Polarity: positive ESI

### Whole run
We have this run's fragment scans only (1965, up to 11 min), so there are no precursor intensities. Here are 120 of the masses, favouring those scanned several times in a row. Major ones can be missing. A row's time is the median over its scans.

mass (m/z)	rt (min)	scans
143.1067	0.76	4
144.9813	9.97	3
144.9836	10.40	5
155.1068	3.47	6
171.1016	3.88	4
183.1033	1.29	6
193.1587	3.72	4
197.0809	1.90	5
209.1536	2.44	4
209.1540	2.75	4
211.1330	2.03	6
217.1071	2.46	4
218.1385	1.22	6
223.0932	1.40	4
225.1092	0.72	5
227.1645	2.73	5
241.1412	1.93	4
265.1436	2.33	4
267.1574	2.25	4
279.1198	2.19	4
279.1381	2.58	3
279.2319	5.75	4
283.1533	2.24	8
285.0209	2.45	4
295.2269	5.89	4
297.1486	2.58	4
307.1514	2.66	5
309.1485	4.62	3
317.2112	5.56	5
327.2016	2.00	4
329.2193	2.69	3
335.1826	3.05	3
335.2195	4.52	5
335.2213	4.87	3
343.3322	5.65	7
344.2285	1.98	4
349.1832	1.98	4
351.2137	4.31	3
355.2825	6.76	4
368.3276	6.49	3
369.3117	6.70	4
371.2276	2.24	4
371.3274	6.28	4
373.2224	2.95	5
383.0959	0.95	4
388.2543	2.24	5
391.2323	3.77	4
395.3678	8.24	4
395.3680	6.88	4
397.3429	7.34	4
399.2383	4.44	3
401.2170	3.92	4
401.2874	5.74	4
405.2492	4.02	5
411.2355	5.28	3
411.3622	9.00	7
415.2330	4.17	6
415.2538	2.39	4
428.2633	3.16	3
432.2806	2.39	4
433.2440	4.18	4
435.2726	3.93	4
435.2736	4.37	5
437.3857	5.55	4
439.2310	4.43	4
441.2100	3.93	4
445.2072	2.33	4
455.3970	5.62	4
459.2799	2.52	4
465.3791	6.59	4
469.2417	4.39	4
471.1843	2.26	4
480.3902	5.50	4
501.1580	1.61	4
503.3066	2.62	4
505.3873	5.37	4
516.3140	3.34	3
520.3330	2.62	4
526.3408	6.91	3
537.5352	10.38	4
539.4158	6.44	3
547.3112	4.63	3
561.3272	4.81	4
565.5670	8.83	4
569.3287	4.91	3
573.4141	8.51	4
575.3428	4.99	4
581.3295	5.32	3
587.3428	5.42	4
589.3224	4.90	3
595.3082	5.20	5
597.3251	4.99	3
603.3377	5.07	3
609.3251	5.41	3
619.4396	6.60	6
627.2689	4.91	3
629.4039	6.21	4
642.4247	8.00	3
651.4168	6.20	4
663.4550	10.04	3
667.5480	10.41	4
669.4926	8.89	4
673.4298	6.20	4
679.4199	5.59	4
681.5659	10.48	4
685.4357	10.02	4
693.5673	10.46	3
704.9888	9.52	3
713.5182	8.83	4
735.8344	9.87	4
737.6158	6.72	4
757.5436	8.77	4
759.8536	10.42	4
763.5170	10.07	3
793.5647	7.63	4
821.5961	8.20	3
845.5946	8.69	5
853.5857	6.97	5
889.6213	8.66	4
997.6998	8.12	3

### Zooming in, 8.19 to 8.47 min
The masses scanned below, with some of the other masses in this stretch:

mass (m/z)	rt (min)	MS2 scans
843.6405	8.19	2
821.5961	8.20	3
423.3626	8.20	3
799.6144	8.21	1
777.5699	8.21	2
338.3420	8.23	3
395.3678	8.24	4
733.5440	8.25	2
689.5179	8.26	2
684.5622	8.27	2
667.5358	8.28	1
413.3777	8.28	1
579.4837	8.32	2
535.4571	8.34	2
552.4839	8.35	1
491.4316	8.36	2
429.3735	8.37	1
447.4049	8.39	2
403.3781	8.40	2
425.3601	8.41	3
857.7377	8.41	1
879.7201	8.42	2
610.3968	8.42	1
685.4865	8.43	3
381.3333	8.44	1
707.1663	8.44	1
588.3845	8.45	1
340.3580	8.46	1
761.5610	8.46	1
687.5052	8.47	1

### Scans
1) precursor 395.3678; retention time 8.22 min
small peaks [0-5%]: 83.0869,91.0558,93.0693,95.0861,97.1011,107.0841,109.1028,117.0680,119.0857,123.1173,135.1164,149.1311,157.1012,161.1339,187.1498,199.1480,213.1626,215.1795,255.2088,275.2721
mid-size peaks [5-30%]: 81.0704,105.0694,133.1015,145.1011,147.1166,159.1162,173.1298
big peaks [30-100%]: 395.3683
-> Ion formula probably C29H47+. Confidence 0.88. Class: Steroids and steroid derivatives.
Structure candidates, most likely first: Ikshusterol, CCC(CCC(C)C1CCC2C3C(O)C=C4CC(O)CCC4(C)C3CCC12C)C(C)C as [M+H-2H2O]+ (0.19); Stigmast-4-ene-3,6-diol, CCC(CCC(C)C1CCC2C3CC(O)C4=CC(O)CCC4(C)C3CCC12C)C(C)C as [M+H-2H2O]+ (0.04); CCC(CCC(C)C1CCC2C3C=CC4=CC=CCC4(C)C3CCC12C)C(C)C as [M+H]+ (0.04); other (0.73)
Peak assignments: 81.0704 C6H9+; 93.0693 C7H9+; 95.0861 C7H11+; 97.1011 C7H13+; 105.0694 C8H9+; 119.0857 C9H11+; 123.1173 C9H15+; 133.1015 C10H13+; 135.1164 C10H15+; 145.1011 C11H13+; 147.1166 C11H15+; 157.1012 C12H13+; 159.1162 C12H15+; 199.1480 C15H19+ (C14H28 lost); 215.1795 C16H23+ (C13H24 lost); 395.3683 C29H47+ (precursor)

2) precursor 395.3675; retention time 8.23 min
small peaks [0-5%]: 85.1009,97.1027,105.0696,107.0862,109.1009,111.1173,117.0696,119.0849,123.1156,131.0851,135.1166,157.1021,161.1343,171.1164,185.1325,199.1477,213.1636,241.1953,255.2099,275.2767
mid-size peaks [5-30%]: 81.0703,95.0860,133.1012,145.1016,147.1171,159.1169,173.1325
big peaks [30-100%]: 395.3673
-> Ion formula probably C29H47+. Confidence 0.88. Class: Steroids and steroid derivatives.
Structure candidates, most likely first: Ikshusterol, CCC(CCC(C)C1CCC2C3C(O)C=C4CC(O)CCC4(C)C3CCC12C)C(C)C as [M+H-2H2O]+ (0.19); Stigmast-4-ene-3,6-diol, CCC(CCC(C)C1CCC2C3CC(O)C4=CC(O)CCC4(C)C3CCC12C)C(C)C as [M+H-2H2O]+ (0.04); CCC(CCC(C)C1CCC2C3C=CC4=CC=CCC4(C)C3CCC12C)C(C)C as [M+H]+ (0.04); other (0.73)
Peak assignments: 81.0703 C6H9+; 85.1009 C6H13+; 95.0860 C7H11+; 105.0696 C8H9+; 107.0862 C8H11+; 109.1009 C8H13+; 111.1173 C8H15+; 117.0696 C9H9+; 119.0849 C9H11+; 131.0851 C10H11+; 133.1012 C10H13+; 135.1166 C10H15+; 145.1016 C11H13+; 147.1171 C11H15+; 157.1021 C12H13+; 159.1169 C12H15+; 171.1164 C13H15+; 173.1325 C13H17+; 185.1325 C14H17+; 199.1477 C15H19+ (C14H28 lost); 213.1636 C16H21+ (C13H26 lost); 241.1953 C18H25+ (C11H22 lost); 255.2099 C19H27+ (C10H20 lost); 395.3673 C29H47+ (precursor)

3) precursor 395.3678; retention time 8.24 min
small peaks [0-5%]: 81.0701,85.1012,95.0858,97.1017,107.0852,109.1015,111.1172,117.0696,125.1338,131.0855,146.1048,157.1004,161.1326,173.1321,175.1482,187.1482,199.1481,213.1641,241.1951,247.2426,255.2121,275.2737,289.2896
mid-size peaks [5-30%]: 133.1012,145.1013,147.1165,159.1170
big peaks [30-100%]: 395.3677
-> Ion formula probably C29H47+. Confidence 0.88. Class: Steroids and steroid derivatives.
Structure candidates, most likely first: Ikshusterol, CCC(CCC(C)C1CCC2C3C(O)C=C4CC(O)CCC4(C)C3CCC12C)C(C)C as [M+H-2H2O]+ (0.19); Stigmast-4-ene-3,6-diol, CCC(CCC(C)C1CCC2C3CC(O)C4=CC(O)CCC4(C)C3CCC12C)C(C)C as [M+H-2H2O]+ (0.04); CCC(CCC(C)C1CCC2C3C=CC4=CC=CCC4(C)C3CCC12C)C(C)C as [M+H]+ (0.04); other (0.73)
Peak assignments: 81.0701 C6H9+; 85.1012 C6H13+; 95.0858 C7H11+; 97.1017 C7H13+; 107.0852 C8H11+; 109.1015 C8H13+; 111.1172 C8H15+; 117.0696 C9H9+; 131.0855 C10H11+; 133.1012 C10H13+; 145.1013 C11H13+; 147.1165 C11H15+; 157.1004 C12H13+; 159.1170 C12H15+; 161.1326 C12H17+; 173.1321 C13H17+; 175.1482 C13H19+; 187.1482 C14H19+; 199.1481 C15H19+ (C14H28 lost); 213.1641 C16H21+ (C13H26 lost); 241.1951 C18H25+ (C11H22 lost); 247.2426 C18H31+ (C11H16 lost); 275.2737 C20H35+ (C9H12 lost); 289.2896 C21H37+ (C8H10 lost); 395.3677 C29H47+ (precursor)

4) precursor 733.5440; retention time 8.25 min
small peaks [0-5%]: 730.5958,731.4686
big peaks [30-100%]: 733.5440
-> Ion formula probably C38H78NaO11+. This ion alone may not settle the call.

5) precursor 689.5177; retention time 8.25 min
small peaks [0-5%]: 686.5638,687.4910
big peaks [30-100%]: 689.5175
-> Ion formula probably C36H74NaO10+. This ion alone may not settle the call.

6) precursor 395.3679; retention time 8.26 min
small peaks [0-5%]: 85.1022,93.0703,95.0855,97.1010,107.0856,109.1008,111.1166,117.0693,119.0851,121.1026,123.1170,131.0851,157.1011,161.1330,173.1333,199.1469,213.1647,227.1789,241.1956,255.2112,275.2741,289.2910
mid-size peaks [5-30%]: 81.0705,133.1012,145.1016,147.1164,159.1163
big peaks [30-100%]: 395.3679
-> Ion formula probably C29H47+. Confidence 0.88. Class: Steroids and steroid derivatives.
Structure candidates, most likely first: Ikshusterol, CCC(CCC(C)C1CCC2C3C(O)C=C4CC(O)CCC4(C)C3CCC12C)C(C)C as [M+H-2H2O]+ (0.19); Stigmast-4-ene-3,6-diol, CCC(CCC(C)C1CCC2C3CC(O)C4=CC(O)CCC4(C)C3CCC12C)C(C)C as [M+H-2H2O]+ (0.04); CCC(CCC(C)C1CCC2C3C=CC4=CC=CCC4(C)C3CCC12C)C(C)C as [M+H]+ (0.04); other (0.73)
Peak assignments: 81.0705 C6H9+; 85.1022 C6H13+; 93.0703 C7H9+; 95.0855 C7H11+; 97.1010 C7H13+; 107.0856 C8H11+; 109.1008 C8H13+; 111.1166 C8H15+; 117.0693 C9H9+; 119.0851 C9H11+; 123.1170 C9H15+; 131.0851 C10H11+; 133.1012 C10H13+; 145.1016 C11H13+; 147.1164 C11H15+; 157.1011 C12H13+; 159.1163 C12H15+; 161.1330 C12H17+; 173.1333 C13H17+; 213.1647 C16H21+ (C13H26 lost); 227.1789 C17H23+ (C12H24 lost); 241.1956 C18H25+ (C11H22 lost); 255.2112 C19H27+ (C10H20 lost); 275.2741 C20H35+ (C9H12 lost); 395.3679 C29H47+ (precursor)

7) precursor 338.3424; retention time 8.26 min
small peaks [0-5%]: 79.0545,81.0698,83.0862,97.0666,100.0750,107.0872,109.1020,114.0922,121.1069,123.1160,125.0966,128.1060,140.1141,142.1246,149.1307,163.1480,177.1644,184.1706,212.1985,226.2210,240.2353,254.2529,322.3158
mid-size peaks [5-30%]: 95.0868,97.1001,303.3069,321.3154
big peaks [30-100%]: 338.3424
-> The ion is C22H44NO+. A better scan would help confirm this.

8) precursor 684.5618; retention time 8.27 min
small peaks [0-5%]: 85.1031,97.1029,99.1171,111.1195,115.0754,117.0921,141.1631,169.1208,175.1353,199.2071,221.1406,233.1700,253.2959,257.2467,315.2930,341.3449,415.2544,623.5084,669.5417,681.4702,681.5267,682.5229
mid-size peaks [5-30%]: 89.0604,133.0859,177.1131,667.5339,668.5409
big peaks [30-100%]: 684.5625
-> Tentatively CCCCCCCCCCCCCCCCCCOCCOCCOCCOCCOCCOCCOCCOCCOCCO or a related isomer (C36H74O10, [M+NH4]+). Confidence 0.51. Class: Organooxygen compounds.
Structure candidates for C36H74O10 [M+NH4]+, most likely first: CCCCCCCCCCCCCCCCCCOCCOCCOCCOCCOCCOCCOCCOCCOCCO (0.41); other (0.59)
Peak assignments: 99.1171 C7H15+; 115.0754 C6H11O2+; 117.0921 C6H13O2+; 141.1631 C10H21+; 257.2467 C16H33O2+; 315.2930 C22H37N+•; 415.2544 C18H39O10+; 623.5084 C34H71O9+ (C2H7NO lost); 667.5339 C36H75O10+ (NH3 lost); 684.5625 C36H78NO10+ (precursor)

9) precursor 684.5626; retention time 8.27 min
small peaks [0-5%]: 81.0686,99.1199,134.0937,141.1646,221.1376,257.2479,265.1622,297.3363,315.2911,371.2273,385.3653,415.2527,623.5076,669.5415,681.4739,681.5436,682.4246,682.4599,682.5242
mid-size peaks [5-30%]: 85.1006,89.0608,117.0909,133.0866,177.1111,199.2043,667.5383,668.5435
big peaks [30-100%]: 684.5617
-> Tentatively CCCCCCCCCCCCCCCCCCOCCOCCOCCOCCOCCOCCOCCOCCOCCO or a related isomer (C36H74O10, [M+NH4]+). Confidence 0.51. Class: Organooxygen compounds.
Structure candidates for C36H74O10 [M+NH4]+, most likely first: CCCCCCCCCCCCCCCCCCOCCOCCOCCOCCOCCOCCOCCOCCOCCO (0.41); other (0.59)
Peak assignments: 85.1006 C6H13+; 117.0909 C6H13O2+; 141.1646 C10H21+; 257.2479 C16H33O2+; 371.2273 C16H35O9+; 415.2527 C18H39O10+; 623.5076 C34H71O9+ (C2H7NO lost); 667.5383 C36H75O10+ (NH3 lost); 684.5617 C36H78NO10+ (precursor)

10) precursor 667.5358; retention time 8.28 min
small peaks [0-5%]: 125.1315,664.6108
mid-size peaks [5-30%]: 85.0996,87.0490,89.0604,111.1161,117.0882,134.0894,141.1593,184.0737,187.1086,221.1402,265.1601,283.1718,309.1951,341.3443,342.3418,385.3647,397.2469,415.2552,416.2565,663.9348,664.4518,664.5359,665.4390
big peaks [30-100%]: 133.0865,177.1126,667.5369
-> Comes out with scan 8, and the two masses fit one molecule, C36H74O10, as [M+NH4]+ there and [M+H]+ here. That would make the ion C36H75O10+.

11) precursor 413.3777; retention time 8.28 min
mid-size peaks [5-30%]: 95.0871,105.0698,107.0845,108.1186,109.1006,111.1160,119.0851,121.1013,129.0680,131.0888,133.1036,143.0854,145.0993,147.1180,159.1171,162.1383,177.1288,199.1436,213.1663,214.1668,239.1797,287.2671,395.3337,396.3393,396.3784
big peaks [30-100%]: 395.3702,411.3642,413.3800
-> Ion formula probably C29H49O+.

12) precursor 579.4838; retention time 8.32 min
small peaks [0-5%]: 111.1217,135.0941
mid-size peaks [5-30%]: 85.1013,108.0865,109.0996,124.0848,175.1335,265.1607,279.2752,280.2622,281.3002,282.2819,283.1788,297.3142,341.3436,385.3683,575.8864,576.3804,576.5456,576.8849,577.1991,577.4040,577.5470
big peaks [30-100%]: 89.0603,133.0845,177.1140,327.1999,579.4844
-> Ion formula probably C32H67O8+. A better scan would help confirm this.

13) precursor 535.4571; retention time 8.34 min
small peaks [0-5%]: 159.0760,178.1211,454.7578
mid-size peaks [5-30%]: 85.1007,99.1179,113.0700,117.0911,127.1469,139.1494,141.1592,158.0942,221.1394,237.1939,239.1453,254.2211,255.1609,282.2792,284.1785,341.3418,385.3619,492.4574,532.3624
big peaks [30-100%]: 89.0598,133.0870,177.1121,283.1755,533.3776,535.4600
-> C30H63O7+; most likely C30H62O7 as [M+H]+. No structure assigned.

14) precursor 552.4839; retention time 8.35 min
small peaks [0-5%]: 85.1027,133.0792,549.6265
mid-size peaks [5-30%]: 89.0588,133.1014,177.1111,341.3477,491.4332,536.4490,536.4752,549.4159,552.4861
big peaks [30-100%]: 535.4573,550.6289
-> Appears at about the same time as scan 13, and the two masses fit one molecule, C30H62O7, as [M+H]+ there and [M+NH4]+ here. So this ion is probably C30H66NO7+.

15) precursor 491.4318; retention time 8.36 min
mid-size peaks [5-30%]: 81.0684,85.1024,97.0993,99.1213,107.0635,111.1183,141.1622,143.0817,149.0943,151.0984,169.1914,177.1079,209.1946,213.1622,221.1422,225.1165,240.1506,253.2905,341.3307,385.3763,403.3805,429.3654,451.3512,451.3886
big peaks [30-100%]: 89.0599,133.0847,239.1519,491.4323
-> Ion formula probably C28H59O6+.

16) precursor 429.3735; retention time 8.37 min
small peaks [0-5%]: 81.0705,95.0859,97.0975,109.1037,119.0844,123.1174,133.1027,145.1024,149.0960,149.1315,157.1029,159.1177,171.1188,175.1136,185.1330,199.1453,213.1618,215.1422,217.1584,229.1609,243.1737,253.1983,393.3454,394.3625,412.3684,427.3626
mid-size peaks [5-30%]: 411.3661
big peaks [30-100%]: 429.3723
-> The ion is C29H49O2+. A better scan would help confirm this.

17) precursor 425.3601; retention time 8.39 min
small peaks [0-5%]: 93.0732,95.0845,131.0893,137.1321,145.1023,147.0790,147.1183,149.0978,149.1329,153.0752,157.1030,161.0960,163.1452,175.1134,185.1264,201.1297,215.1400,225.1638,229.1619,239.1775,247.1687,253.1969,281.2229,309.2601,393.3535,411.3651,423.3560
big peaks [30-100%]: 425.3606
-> The ion is C24H50NaO4+. This ion alone may not settle the call.

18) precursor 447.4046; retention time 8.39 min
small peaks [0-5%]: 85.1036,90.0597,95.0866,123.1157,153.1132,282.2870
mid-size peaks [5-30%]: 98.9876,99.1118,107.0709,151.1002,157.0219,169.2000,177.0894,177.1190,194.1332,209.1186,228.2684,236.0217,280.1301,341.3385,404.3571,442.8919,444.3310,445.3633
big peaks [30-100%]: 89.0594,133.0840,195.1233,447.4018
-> Small ions: 153.1132 C7H13N4+, 107.0709 C4H11O3+, 89.0594 C4H9O2+. Possible markers: 89.0594 (polyethylene glycol unit).

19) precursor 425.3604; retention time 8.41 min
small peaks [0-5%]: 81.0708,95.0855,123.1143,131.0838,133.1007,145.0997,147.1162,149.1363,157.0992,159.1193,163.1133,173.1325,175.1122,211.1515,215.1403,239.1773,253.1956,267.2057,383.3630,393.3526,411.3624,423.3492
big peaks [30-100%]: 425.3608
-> The ion is C24H50NaO4+. This ion alone may not settle the call.

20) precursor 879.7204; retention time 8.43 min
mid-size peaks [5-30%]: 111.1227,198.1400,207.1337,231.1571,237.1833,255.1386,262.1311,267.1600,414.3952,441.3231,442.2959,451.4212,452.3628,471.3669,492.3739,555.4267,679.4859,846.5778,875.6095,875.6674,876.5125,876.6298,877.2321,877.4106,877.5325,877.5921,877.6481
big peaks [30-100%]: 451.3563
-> Ion formula probably C58H96NaO4+. A better scan would help confirm this. Confidence 0.87.
Peak assignments: 237.1833 C13H26NaO2+; 255.1386 C17H19O2+; 267.1600 C15H23O4+; 452.3628 C29H49NaO2+•

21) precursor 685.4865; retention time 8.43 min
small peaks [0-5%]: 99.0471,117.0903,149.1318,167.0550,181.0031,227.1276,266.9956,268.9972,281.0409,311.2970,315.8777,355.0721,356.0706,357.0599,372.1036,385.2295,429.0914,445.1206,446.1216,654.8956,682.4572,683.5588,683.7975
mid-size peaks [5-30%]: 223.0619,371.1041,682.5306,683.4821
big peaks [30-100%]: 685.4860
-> Ion formula probably C38H69O10+. A better scan would help confirm this.

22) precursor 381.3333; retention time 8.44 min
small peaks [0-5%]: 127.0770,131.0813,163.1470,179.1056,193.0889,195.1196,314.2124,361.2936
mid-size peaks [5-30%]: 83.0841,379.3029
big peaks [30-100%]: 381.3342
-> The ion is C22H46NaO3+. This ion alone may not settle the call.

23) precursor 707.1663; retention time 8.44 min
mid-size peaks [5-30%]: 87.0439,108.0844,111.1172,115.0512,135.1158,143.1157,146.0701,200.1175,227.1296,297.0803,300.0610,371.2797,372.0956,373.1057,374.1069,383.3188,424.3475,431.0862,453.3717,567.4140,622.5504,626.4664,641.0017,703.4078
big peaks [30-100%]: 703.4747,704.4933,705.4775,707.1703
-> Small ions: 111.1172 C8H15+, 87.0439 C4H7O2+.

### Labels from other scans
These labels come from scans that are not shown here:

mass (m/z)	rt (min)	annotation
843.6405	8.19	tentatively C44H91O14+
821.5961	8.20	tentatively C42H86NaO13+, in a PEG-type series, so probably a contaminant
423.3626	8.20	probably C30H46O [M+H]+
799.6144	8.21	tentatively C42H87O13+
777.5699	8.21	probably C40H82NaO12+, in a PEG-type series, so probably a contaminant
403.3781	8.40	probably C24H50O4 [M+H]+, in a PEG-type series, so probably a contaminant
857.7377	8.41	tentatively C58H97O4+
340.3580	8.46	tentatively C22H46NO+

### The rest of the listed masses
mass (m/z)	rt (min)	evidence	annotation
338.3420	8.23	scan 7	probably C22H44NO+
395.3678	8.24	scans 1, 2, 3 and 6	tentatively C29H47+
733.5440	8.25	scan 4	tentatively C38H78NaO11+, in a PEG-type series, so probably a contaminant
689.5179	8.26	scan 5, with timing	probably [M+Na]+ of the molecule that gives 684.5622 (C36H74O10), usually a lab contaminant
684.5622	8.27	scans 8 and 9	tentatively CCCCCCCCCCCCCCCCCCOCCOCCOCCOCCOCCOCCOCCOCCOCCO or an isomer, C36H74O10 [M+NH4]+, usually a lab contaminant
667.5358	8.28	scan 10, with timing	probably [M+H]+ of the molecule that gives 684.5622 (C36H74O10), usually a lab contaminant
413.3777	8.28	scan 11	tentatively C29H49O+
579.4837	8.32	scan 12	tentatively C32H67O8+, in a PEG-type series, so probably a contaminant
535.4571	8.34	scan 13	probably C30H62O7 [M+H]+, in a PEG-type series, so probably a contaminant
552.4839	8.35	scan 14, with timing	probably [M+NH4]+ of the molecule that gives 535.4571 (C30H62O7), in a PEG-type series, so probably a contaminant
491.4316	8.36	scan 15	tentatively C28H59O6+, in a PEG-type series, so probably a contaminant
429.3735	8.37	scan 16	probably C29H49O2+
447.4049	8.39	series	probably a PEG-type polymer or detergent, one of a series 44.026 Da apart in neutral mass
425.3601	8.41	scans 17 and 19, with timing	probably [M+Na]+ of the molecule that gives 403.3781 (C24H50O4), in a PEG-type series, so probably a contaminant
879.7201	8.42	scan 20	tentatively C58H96NaO4+
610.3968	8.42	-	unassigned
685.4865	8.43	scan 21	tentatively C38H69O10+
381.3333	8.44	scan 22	probably C22H46NaO3+
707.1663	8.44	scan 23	unassigned
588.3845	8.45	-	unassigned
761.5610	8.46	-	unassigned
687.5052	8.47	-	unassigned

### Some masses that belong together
- At 8.27 min, 3 masses probably come from one molecule, tentatively CCCCCCCCCCCCCCCCCCOCCOCCOCCOCCOCCOCCOCCOCCOCCO or an isomer (C36H74O10), usually a lab contaminant: 684.5622 [M+NH4]+, 667.5358 [M+H]+ and 689.5179 [M+Na]+.
- At 8.34 min, 2 masses probably come from one molecule, C30H62O7, in a PEG-type series, so probably a contaminant: 535.4571 [M+H]+ and 552.4839 [M+NH4]+.
- At 8.40 min, 2 masses probably come from one molecule, C24H50O4, in a PEG-type series, so probably a contaminant: 403.3781 [M+H]+ and 425.3601 [M+Na]+.